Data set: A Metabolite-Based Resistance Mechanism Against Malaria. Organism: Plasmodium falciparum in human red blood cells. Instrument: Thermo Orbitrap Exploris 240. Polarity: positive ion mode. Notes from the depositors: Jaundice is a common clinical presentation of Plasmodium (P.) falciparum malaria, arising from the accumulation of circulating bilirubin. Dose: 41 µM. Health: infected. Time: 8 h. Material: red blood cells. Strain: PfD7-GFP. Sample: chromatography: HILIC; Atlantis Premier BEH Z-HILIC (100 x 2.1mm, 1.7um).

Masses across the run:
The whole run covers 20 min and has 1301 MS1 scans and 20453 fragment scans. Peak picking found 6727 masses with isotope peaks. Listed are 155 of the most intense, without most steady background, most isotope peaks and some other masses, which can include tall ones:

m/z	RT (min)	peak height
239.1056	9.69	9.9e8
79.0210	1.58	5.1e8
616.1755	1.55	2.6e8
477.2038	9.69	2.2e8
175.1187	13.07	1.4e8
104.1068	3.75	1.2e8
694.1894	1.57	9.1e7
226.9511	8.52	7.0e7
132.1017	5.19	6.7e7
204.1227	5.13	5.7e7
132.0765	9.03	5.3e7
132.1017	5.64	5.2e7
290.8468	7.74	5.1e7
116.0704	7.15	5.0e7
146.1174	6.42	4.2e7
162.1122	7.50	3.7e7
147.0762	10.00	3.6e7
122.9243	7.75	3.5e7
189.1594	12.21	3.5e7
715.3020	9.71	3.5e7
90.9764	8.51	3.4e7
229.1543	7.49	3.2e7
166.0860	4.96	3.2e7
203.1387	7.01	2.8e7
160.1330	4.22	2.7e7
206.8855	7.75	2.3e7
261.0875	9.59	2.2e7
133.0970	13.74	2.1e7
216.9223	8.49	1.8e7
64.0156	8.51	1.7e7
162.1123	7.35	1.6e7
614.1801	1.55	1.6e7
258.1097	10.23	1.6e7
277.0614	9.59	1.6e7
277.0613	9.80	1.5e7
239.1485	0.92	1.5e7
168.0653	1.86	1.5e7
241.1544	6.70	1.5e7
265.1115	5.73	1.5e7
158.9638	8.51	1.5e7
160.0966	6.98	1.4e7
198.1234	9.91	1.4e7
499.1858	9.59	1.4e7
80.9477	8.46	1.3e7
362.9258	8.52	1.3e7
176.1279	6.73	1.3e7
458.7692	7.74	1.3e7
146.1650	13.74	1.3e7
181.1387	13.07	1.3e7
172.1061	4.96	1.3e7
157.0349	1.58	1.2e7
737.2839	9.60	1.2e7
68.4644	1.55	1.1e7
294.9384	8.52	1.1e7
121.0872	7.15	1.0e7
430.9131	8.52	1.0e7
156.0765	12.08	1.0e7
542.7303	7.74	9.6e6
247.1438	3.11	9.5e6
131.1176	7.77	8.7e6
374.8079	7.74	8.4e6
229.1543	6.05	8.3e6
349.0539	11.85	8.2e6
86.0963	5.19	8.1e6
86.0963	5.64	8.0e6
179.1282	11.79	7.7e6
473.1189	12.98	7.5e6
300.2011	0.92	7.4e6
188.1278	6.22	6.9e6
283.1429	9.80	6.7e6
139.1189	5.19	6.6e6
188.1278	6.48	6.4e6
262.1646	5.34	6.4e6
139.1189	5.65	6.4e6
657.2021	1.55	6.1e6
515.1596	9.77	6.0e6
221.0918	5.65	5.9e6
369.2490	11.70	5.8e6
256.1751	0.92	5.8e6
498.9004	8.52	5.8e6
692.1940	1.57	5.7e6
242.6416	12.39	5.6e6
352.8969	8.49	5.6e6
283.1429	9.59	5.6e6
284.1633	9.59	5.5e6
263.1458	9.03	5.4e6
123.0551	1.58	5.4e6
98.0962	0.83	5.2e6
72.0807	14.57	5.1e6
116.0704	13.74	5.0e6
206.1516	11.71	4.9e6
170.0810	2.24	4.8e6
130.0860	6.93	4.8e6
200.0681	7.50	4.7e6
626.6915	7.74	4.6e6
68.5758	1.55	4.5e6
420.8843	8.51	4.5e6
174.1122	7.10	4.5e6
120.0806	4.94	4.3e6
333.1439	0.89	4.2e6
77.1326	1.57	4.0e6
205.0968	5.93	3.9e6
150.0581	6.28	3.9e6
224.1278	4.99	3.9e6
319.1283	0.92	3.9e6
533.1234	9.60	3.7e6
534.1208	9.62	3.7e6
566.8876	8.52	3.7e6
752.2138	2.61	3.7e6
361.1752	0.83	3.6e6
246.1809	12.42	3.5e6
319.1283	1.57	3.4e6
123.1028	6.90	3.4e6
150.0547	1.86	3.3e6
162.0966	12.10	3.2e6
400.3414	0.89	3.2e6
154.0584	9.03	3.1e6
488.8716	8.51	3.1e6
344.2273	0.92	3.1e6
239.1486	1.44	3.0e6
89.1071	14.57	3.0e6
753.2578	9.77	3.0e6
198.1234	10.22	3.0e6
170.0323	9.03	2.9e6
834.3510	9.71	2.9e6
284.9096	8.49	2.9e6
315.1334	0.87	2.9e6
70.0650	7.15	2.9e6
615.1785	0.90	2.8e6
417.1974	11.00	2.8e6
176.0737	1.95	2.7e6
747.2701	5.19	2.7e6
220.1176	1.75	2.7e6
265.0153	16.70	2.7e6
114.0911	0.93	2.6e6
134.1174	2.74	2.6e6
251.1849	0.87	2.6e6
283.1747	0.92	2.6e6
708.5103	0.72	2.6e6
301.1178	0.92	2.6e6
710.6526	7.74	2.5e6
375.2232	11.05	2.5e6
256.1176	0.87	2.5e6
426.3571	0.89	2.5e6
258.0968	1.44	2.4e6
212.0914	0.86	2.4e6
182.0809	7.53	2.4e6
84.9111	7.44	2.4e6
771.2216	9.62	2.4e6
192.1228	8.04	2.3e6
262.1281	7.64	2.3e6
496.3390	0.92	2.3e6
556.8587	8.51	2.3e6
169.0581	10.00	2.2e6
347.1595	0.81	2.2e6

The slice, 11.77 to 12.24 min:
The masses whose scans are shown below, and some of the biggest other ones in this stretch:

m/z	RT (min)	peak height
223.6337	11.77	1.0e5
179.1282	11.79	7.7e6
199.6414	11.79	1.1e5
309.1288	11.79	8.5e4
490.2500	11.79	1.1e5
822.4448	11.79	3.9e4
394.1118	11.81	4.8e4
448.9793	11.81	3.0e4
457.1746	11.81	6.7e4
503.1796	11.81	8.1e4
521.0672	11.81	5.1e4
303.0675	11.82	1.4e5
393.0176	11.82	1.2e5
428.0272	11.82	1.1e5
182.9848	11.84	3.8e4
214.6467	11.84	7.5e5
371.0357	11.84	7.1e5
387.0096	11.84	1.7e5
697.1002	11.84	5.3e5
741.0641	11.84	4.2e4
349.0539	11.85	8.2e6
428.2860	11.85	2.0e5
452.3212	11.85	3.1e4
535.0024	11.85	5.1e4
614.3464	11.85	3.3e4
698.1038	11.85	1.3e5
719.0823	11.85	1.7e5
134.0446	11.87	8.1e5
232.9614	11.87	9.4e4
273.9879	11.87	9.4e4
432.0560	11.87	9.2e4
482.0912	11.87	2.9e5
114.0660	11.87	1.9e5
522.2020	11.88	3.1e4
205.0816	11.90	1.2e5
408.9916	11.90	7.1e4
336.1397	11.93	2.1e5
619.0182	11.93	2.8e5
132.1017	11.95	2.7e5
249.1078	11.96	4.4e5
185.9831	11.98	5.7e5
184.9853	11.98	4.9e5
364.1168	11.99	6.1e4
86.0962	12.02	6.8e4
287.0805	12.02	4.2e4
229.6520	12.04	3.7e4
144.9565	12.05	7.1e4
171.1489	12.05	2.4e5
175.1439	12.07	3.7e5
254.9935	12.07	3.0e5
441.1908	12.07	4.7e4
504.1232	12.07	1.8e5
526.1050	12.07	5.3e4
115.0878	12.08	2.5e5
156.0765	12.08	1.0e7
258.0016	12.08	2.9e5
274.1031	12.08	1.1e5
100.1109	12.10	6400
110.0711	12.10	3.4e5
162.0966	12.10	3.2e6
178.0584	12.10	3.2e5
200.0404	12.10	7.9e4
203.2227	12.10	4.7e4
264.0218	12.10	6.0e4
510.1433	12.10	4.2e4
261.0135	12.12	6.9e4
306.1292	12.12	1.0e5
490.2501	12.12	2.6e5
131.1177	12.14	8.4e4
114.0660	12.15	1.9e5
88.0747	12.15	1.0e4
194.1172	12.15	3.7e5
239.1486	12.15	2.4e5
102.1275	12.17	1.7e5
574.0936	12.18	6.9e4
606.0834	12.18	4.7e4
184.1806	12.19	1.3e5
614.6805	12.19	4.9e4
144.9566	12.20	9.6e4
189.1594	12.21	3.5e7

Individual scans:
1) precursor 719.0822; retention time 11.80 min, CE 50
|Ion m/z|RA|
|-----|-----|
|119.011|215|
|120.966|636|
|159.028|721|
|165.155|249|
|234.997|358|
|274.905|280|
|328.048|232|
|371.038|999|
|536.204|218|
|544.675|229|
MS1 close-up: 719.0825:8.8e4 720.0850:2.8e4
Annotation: Ion formula C20H26N8NaO16P2+; adduct and structure open. Confidence 0.98.

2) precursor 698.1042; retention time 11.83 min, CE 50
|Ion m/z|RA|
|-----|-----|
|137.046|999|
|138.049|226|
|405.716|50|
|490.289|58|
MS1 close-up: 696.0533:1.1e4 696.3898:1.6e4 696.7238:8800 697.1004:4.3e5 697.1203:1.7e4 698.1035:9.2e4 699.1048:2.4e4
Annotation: Ion formula C20H27N8O16P2+; adduct and structure open. What was isolated is the M+1 isotope of that ion. Confidence 0.97.

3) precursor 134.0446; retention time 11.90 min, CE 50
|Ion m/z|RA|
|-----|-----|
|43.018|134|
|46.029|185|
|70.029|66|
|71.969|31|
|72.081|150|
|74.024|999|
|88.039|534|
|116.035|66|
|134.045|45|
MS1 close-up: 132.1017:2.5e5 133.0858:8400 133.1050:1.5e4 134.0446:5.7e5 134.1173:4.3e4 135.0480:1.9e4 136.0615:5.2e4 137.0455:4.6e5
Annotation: Fragments: 88.039 C3H6NO2+, 74.024 C2H4NO2+. Putatively Aspartic acid (C4H7NO4, [M+H]+): NC(CC(=O)O)C(=O)O A positional isomer or stereoisomer could give the same spectrum. (Organic acids and derivatives / Carboxylic acids and derivatives)

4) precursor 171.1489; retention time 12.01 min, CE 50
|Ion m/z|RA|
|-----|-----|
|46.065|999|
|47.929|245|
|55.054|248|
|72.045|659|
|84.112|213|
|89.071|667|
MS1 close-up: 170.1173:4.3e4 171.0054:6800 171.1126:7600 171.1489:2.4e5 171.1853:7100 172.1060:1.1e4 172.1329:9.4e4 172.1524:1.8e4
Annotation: Fragment formulas: 89.071 C3H9N2O+, 72.045 C3H6NO+, 46.065 C2H8N+. Likely 3-Cyclohexyl-1,1-dimethylurea, CN(C)C(=O)NC1CCCCC1 (C9H18N2O, [M+H]+). Confidence 0.90. Class: Organic carbonic acids and derivatives.
Candidates for C9H18N2O [M+H]+, with the chance of each:
  3-Cyclohexyl-1,1-dimethylurea, CN(C)C(=O)NC1CCCCC1, p=90%
  not listed, p=10%

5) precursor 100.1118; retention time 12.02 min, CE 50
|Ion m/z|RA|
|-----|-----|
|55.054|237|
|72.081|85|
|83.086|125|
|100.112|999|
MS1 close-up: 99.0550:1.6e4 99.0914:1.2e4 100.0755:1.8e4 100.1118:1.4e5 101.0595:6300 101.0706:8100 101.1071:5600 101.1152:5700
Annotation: Mass differences fit NH3 to 83.086, C2H4 to 72.081, C2H7N to 55.054. Fragments: 83.086 C6H11+, 55.054 C4H7+. C6H14N+; most likely C6H13N as [M+H]+. No structure assigned. Confidence 0.88.
Candidates for C6H13N [M+H]+, with the chance of each:
  Cyclohexylamine, NC1CCCCC1, p=12%
  2,2,3,3-tetramethylaziridine, CC1(C)NC1(C)C, p=4%
  not listed, p=84%

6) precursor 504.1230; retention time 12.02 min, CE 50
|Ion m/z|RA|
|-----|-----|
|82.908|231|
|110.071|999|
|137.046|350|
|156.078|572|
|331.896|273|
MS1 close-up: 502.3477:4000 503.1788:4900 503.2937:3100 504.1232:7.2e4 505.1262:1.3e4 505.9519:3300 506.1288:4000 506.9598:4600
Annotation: Unassigned.

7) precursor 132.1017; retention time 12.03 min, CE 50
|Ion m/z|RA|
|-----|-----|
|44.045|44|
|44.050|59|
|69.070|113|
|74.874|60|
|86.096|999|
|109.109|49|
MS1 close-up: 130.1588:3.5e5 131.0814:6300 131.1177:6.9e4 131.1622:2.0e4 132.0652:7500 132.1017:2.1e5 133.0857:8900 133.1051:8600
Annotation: Mass differences fit CH2O2 to 86.096. Assigned ions: 86.096 C5H12N+, 69.070 C5H9+, 44.050 C2H6N+. [M+H]+ of C6H13NO2; probably Leucine, CC(C)CC(N)C(=O)O or a near isomer. Confidence 0.81. Class: Carboxylic acids and derivatives.

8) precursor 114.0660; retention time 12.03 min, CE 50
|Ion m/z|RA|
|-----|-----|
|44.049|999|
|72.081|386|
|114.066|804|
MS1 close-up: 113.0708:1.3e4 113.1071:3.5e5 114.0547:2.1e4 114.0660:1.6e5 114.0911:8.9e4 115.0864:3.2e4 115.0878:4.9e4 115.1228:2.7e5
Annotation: C4H8N3O+; most likely C4H7N3O as [M+H]+. No structure assigned. This scan alone may not settle the call. Confidence 0.78.
Candidates for C4H7N3O [M+H]+, with the chance of each:
  Creatinine, CN1CC(=O)NC1=N, p=31%
  not listed, p=69%

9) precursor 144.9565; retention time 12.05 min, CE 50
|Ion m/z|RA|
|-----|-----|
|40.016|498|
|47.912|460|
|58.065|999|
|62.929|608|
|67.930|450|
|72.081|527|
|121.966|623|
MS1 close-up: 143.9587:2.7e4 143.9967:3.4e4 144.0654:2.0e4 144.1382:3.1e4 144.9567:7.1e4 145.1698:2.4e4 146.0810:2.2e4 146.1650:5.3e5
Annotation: Likely inorganic or metal-containing ion. This scan alone may not settle the call. Confidence 0.78.

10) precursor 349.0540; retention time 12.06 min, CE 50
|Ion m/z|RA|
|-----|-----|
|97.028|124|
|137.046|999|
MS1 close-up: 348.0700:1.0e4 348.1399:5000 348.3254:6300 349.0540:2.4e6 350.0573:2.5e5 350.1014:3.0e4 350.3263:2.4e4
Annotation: Peaks explained: 137.046 C5H5N4O+, 97.028 C5H5O2+. Likely Inosine-5'-monophosphate, O=c1nc[nH]c2c1ncn2C1OC(COP(=O)(O)O)C(O)C1O (C10H13N4O8P, [M+H]+). Confidence 0.88. Class: Purine nucleotides.
Candidates for C10H13N4O8P [M+H]+, with the chance of each:
  Inosine-5'-monophosphate, O=c1nc[nH]c2c1ncn2C1OC(COP(=O)(O)O)C(O)C1O, p=88%
  not listed, p=12%

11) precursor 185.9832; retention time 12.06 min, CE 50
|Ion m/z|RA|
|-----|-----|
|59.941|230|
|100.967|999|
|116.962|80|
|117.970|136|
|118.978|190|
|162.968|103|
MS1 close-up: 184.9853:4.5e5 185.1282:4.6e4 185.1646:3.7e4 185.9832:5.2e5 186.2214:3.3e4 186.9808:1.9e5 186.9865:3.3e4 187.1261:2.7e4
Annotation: Likely inorganic or metal-containing ion. Confidence 0.80.

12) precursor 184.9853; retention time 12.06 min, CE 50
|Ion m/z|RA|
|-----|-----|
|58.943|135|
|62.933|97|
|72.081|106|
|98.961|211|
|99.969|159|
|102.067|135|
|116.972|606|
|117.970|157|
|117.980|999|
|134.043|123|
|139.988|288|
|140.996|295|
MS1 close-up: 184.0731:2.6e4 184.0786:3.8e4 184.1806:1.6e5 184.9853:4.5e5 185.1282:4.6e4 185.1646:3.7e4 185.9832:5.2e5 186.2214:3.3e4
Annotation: Likely inorganic or metal-containing ion. Confidence 0.80.

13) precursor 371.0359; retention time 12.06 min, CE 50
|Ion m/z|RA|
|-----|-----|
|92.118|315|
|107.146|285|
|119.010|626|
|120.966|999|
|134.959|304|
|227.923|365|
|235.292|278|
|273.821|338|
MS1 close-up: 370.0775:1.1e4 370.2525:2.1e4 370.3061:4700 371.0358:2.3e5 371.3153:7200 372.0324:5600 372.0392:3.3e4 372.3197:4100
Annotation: Elutes with scan 10, and the two masses fit one molecule, C10H13N4O8P, as [M+H]+ there and [M+Na]+ here. So this ion is probably C10H13N4NaO8P+.

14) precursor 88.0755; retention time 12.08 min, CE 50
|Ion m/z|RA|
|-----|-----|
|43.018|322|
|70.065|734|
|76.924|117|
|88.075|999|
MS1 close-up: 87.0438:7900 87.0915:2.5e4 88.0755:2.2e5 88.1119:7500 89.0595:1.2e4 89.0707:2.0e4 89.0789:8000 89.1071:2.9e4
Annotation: Mass differences fit H2O to 70.065, C2H7N to 43.018. Assigned product ions: 70.065 C4H8N+, 43.018 C2H3O+. C4H10NO+; most likely C4H9NO as [M+H]+. No structure assigned. Confidence 0.82.
Candidates for C4H9NO [M+H]+, with the chance of each:
  3-aminobut-3-en-2-ol, C=C(N)C(C)O, p=10%
  2-(1-Aziridinyl)ethanol, OCCN1CC1, p=5%
  (1-methylaziridin-2-yl)methanol, CN1CC1CO, p=4%
  not listed, p=81%

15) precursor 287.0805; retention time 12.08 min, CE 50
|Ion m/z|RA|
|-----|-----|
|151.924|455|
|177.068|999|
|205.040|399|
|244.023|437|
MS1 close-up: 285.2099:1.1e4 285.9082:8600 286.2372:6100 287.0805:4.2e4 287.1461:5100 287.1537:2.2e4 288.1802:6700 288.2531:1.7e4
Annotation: Likely CCC1(COP(C)(=O)OC)COP(C)(=O)OC1 (C9H20O6P2, [M+H]+).

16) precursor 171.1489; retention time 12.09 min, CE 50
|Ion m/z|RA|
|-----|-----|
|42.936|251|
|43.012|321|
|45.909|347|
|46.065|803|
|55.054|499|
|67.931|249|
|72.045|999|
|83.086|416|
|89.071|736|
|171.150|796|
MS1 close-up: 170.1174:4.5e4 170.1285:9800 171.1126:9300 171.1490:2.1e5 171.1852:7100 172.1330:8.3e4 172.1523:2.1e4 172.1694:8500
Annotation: Fragments: 72.045 C3H6NO+, 46.065 C2H8N+. Likely 3-Cyclohexyl-1,1-dimethylurea, CN(C)C(=O)NC1CCCCC1 (C9H18N2O, [M+H]+). Confidence 0.90. Class: Organic carbonic acids and derivatives.
Candidates for C9H18N2O [M+H]+, with the chance of each:
  3-Cyclohexyl-1,1-dimethylurea, CN(C)C(=O)NC1CCCCC1, p=90%
  not listed, p=10%

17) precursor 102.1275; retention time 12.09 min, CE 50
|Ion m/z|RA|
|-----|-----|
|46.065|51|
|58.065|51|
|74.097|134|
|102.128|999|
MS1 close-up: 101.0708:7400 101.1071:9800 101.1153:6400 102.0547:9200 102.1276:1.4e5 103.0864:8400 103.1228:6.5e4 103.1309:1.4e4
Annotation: Mass differences fit C2H4 to 74.097, C4H8 to 46.065. Likely Triethylamine, CCN(CC)CC (C6H15N, [M+H]+). Confidence 0.71.
Candidates for C6H15N [M+H]+, with the chance of each:
  Triethylamine, CCN(CC)CC, p=71%
  not listed, p=29%

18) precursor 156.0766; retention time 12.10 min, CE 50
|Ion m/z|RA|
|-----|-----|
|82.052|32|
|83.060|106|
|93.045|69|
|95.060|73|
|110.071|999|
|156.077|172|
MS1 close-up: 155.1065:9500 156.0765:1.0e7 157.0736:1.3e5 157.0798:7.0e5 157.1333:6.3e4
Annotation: Fragments: 110.071 C5H8N3+, 95.060 C5H7N2+, 83.060 C4H7N2+. Level 2: histidine | C6H9N3O2 | [M+H]+ | NC(Cc1cnc[nH]1)C(=O)O

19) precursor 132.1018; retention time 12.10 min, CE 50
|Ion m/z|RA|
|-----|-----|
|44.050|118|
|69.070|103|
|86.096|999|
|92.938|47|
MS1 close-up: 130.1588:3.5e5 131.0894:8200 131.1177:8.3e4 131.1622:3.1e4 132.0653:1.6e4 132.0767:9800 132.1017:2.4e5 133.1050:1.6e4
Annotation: Mass differences fit CH2O2 to 86.096. Fragment formulas: 86.096 C5H12N+, 69.070 C5H9+, 44.050 C2H6N+. [M+H]+ of C6H13NO2; probably Leucine, CC(C)CC(N)C(=O)O or a near isomer. Confidence 0.82. Class: Carboxylic acids and derivatives.

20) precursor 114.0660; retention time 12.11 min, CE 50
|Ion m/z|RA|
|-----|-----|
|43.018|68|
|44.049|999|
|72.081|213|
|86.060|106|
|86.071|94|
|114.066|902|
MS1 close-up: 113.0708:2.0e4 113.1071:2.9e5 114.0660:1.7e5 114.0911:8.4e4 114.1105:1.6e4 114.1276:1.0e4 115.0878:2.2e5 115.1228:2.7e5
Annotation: Fragment formulas: 86.071 C3H8N3+, 44.049 C2H6N+, 43.018 C2H3O+. Likely Creatinine, CN1CC(=O)NC1=N (C4H7N3O, [M+H]+). Confidence 0.87. Class: Carboxylic acids and derivatives.
Candidates for C4H7N3O [M+H]+, with the chance of each:
  Creatinine, CN1CC(=O)NC1=N, p=87%
  not listed, p=13%

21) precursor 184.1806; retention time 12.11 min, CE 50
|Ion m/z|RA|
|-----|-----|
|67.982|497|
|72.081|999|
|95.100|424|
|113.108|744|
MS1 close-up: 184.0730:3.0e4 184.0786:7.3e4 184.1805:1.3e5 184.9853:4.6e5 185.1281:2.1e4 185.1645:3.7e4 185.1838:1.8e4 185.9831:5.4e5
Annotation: Peaks explained: 113.108 C6H13N2+, 72.081 C4H10N+. C10H22N3+; most likely C10H21N3 as [M+H]+. No structure assigned. Confidence 0.72.

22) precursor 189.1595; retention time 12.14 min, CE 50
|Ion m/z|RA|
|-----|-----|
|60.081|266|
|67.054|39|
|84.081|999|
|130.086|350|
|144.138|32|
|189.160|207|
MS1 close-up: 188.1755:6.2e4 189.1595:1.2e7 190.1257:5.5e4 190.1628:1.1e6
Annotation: Assigned ions: 130.086 C6H12NO2+, 84.081 C5H10N+, 67.054 C5H7+, 60.081 C3H10N+. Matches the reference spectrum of Nepsilon,nepsilon,nepsilon-trimethyllysine. Formula C9H20N2O2, ion [M+H]+, structure C(CC[N+](C)(C)C)CC(N)C(=O)[O-].

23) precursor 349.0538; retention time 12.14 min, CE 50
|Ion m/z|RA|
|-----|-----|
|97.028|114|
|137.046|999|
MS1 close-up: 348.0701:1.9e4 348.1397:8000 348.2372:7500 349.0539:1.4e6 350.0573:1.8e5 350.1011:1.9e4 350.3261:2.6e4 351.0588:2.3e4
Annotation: Peaks explained: 137.046 C5H5N4O+, 97.028 C5H5O2+. Likely Inosine-5'-monophosphate, O=c1nc[nH]c2c1ncn2C1OC(COP(=O)(O)O)C(O)C1O (C10H13N4O8P, [M+H]+). Confidence 0.88. Class: Purine nucleotides.
Candidates for C10H13N4O8P [M+H]+, with the chance of each:
  Inosine-5'-monophosphate, O=c1nc[nH]c2c1ncn2C1OC(COP(=O)(O)O)C(O)C1O, p=88%
  not listed, p=12%

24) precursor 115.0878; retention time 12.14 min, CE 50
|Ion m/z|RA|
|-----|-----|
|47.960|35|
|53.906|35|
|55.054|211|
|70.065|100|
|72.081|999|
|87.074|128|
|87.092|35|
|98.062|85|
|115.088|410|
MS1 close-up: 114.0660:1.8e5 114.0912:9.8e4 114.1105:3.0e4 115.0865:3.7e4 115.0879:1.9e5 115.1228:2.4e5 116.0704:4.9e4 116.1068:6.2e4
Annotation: No annotation. The spectrum may be mixed.

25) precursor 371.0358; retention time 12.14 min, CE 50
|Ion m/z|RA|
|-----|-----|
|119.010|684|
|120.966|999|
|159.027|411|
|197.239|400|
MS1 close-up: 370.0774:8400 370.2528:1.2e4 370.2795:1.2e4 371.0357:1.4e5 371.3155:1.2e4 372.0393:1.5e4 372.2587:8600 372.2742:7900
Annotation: Appears at about the same time as scan 10, and the two masses fit one molecule, C10H13N4O8P, as [M+H]+ there and [M+Na]+ here. Likely Inosine-5'-monophosphate, O=c1nc[nH]c2c1ncn2C1OC(COP(=O)(O)O)C(O)C1O (C10H13N4O8P, [M+Na]+). Much of the strong signal is not assigned to this ion.

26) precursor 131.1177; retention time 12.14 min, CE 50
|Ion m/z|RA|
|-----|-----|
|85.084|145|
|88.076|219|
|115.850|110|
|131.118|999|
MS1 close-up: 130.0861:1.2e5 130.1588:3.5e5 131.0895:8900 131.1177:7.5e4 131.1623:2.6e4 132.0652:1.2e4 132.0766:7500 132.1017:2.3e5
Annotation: Ion formula C6H15N2O+; adduct and structure open.

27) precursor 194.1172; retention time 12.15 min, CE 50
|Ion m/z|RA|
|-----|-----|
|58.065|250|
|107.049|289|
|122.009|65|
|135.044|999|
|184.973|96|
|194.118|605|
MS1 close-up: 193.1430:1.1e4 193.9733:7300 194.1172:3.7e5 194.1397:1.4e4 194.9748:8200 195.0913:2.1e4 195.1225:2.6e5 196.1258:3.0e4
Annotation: Mass differences fit C3H9N to 135.044.

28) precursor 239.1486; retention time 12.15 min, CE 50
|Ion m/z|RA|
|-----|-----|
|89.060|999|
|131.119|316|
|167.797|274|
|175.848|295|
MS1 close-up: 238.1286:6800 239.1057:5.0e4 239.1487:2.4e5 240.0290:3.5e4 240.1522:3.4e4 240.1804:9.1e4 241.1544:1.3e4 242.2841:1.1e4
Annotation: C10H23O6+; most likely C10H22O6 as [M+H]+. No structure assigned. Confidence 0.73.
Candidates for C10H22O6 [M+H]+, with the chance of each:
  pentaethylene glycol, OCCOCCOCCOCCOCCO, p=48%
  not listed, p=52%

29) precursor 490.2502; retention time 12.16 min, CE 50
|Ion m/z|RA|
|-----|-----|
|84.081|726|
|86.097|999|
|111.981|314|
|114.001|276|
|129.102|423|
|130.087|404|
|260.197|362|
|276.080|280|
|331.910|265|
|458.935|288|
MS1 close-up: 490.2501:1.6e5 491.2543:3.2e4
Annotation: Assigned product ions: 129.102 C6H13N2O+, 86.097 C5H12N+, 84.081 C5H10N+. C20H36N5O9+; most likely C20H35N5O9 as [M+H]+. No structure assigned. Confidence 0.92.
Candidates for C20H35N5O9 [M+H]+, with the chance of each:
  CC(C)CC(NC(=O)C(CC(=O)O)NC(=O)C(N)CC(=O)O)C(=O)NC(CCCCN)C(=O)O (in silico), p=6%
  CCC(C)C(NC(=O)C(CC(=O)O)NC(=O)C(N)CC(=O)O)C(=O)NC(CCCCN)C(=O)O (in silico), p=4%
  not listed, p=90%

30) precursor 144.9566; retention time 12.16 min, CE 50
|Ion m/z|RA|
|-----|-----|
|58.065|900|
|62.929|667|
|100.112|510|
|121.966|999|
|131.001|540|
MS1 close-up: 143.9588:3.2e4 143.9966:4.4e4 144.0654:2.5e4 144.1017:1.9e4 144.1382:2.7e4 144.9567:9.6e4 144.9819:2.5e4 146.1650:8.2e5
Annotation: Likely inorganic or metal-containing ion. This scan alone may not settle the call. Confidence 0.78.

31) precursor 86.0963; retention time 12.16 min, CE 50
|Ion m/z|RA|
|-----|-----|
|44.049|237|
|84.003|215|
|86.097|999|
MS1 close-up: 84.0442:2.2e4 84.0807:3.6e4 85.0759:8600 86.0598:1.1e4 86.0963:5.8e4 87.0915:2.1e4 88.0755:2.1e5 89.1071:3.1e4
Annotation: Mass differences fit C3H6 to 44.049. Ion formula C5H12N+; adduct and structure open. This scan alone may not settle the call. Confidence 0.97.

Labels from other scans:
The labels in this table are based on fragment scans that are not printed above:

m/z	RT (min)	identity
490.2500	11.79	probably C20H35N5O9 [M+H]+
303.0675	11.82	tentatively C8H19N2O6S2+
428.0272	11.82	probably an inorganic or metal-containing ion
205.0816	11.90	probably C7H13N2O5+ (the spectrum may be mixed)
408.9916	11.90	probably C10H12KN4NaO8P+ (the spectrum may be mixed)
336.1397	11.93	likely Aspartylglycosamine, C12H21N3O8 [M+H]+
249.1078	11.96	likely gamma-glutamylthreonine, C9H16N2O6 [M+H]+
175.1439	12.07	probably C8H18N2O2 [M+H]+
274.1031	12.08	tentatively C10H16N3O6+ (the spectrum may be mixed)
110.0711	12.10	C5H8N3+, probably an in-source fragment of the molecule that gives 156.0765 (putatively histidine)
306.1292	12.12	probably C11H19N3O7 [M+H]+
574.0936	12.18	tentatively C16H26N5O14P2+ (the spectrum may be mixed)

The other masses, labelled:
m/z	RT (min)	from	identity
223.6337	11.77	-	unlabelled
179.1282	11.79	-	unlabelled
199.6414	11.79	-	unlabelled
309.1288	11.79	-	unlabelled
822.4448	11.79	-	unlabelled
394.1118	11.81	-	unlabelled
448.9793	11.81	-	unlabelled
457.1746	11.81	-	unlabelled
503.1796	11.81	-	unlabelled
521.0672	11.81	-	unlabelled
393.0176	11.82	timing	probably [M+2Na-H]+ of the molecule that gives 349.0539 (likely Inosine-5'-monophosphate)
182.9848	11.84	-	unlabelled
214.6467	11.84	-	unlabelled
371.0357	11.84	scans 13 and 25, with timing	probably [M+Na]+ of the molecule that gives 349.0539 (likely Inosine-5'-monophosphate)
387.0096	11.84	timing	probably [M+K]+ of the molecule that gives 349.0539 (likely Inosine-5'-monophosphate)
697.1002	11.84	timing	probably [2M+H]+ of the molecule that gives 349.0539 (likely Inosine-5'-monophosphate)
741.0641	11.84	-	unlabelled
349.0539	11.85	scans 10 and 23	likely Inosine-5'-monophosphate, C10H13N4O8P [M+H]+
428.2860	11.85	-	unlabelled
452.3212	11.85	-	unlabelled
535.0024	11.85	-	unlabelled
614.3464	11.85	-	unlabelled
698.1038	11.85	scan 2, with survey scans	probably an isotope peak of 697.1002
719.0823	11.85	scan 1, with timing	probably [2M+Na]+ of the molecule that gives 349.0539 (likely Inosine-5'-monophosphate)
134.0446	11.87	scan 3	putatively Aspartic acid, C4H7NO4 [M+H]+
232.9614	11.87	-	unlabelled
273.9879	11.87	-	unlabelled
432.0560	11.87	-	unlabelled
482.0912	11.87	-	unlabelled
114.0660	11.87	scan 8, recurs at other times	probably C4H7N3O [M+H]+ (perhaps background, or a peak's tail)
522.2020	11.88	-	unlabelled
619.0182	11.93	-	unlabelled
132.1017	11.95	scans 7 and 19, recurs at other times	likely Leucine or an isomer, C6H13NO2 [M+H]+ (perhaps background, or a peak's tail)
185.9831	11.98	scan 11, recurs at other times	probably an inorganic or metal-containing ion (perhaps background, or a peak's tail)
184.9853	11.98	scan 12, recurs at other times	probably an inorganic or metal-containing ion (perhaps background, or a peak's tail)
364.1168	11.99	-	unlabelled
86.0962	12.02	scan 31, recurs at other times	probably C5H12N+ (perhaps background, or a peak's tail)
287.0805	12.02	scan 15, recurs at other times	likely CCC1(COP(C)(=O)OC)COP(C)(=O)OC1, C9H20O6P2 [M+H]+, usually a lab contaminant (perhaps background, or a peak's tail)
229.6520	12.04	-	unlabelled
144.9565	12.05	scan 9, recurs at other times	probably an inorganic or metal-containing ion (perhaps background, or a peak's tail)
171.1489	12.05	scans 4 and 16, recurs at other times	likely 3-Cyclohexyl-1,1-dimethylurea, C9H18N2O [M+H]+ (perhaps background, or a peak's tail)
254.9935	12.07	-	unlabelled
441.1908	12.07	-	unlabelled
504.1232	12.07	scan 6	unlabelled
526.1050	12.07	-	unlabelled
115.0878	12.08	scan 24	unlabelled
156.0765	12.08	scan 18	putatively histidine, C6H9N3O2 [M+H]+
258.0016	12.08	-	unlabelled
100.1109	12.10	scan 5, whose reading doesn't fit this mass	unlabelled
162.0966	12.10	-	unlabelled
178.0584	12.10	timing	probably [M+Na]+ of the molecule that gives 156.0765 (putatively histidine)
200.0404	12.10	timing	probably [M+2Na-H]+ of the molecule that gives 156.0765 (putatively histidine)
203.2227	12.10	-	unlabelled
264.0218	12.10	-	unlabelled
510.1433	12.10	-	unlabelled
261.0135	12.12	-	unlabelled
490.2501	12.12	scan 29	probably C20H35N5O9 [M+H]+
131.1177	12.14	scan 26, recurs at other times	probably C6H15N2O+ (perhaps background, or a peak's tail)
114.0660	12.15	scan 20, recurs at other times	likely Creatinine, C4H7N3O [M+H]+ (perhaps background, or a peak's tail)
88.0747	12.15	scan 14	probably C4H9NO [M+H]+
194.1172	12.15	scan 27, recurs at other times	unlabelled (perhaps background, or a peak's tail)
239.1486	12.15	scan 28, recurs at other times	probably C10H22O6 [M+H]+ (perhaps background, or a peak's tail)
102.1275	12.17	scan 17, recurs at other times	likely Triethylamine, C6H15N [M+H]+, usually a lab contaminant (perhaps background, or a peak's tail)
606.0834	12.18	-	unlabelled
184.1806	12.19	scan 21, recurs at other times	probably C10H21N3 [M+H]+ (perhaps background, or a peak's tail)
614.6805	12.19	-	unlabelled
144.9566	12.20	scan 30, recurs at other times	probably an inorganic or metal-containing ion (perhaps background, or a peak's tail)
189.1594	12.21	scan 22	putatively Nepsilon,nepsilon,nepsilon-trimethyllysine, C9H20N2O2 [M+H]+

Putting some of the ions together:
- At 11.85 min, 6 masses probably come from one molecule, likely Inosine-5'-monophosphate (C10H13N4O8P): 349.0539 [M+H]+, 371.0357 [M+Na]+, 387.0096 [M+K]+, 393.0176 [M+2Na-H]+, 697.1002 [2M+H]+ and 719.0823 [2M+Na]+.
- At 12.08 min, 4 masses probably come from one molecule, putatively histidine (C6H9N3O2): 156.0765 [M+H]+, 178.0584 [M+Na]+, 200.0404 [M+2Na-H]+ and 110.0711 fragment.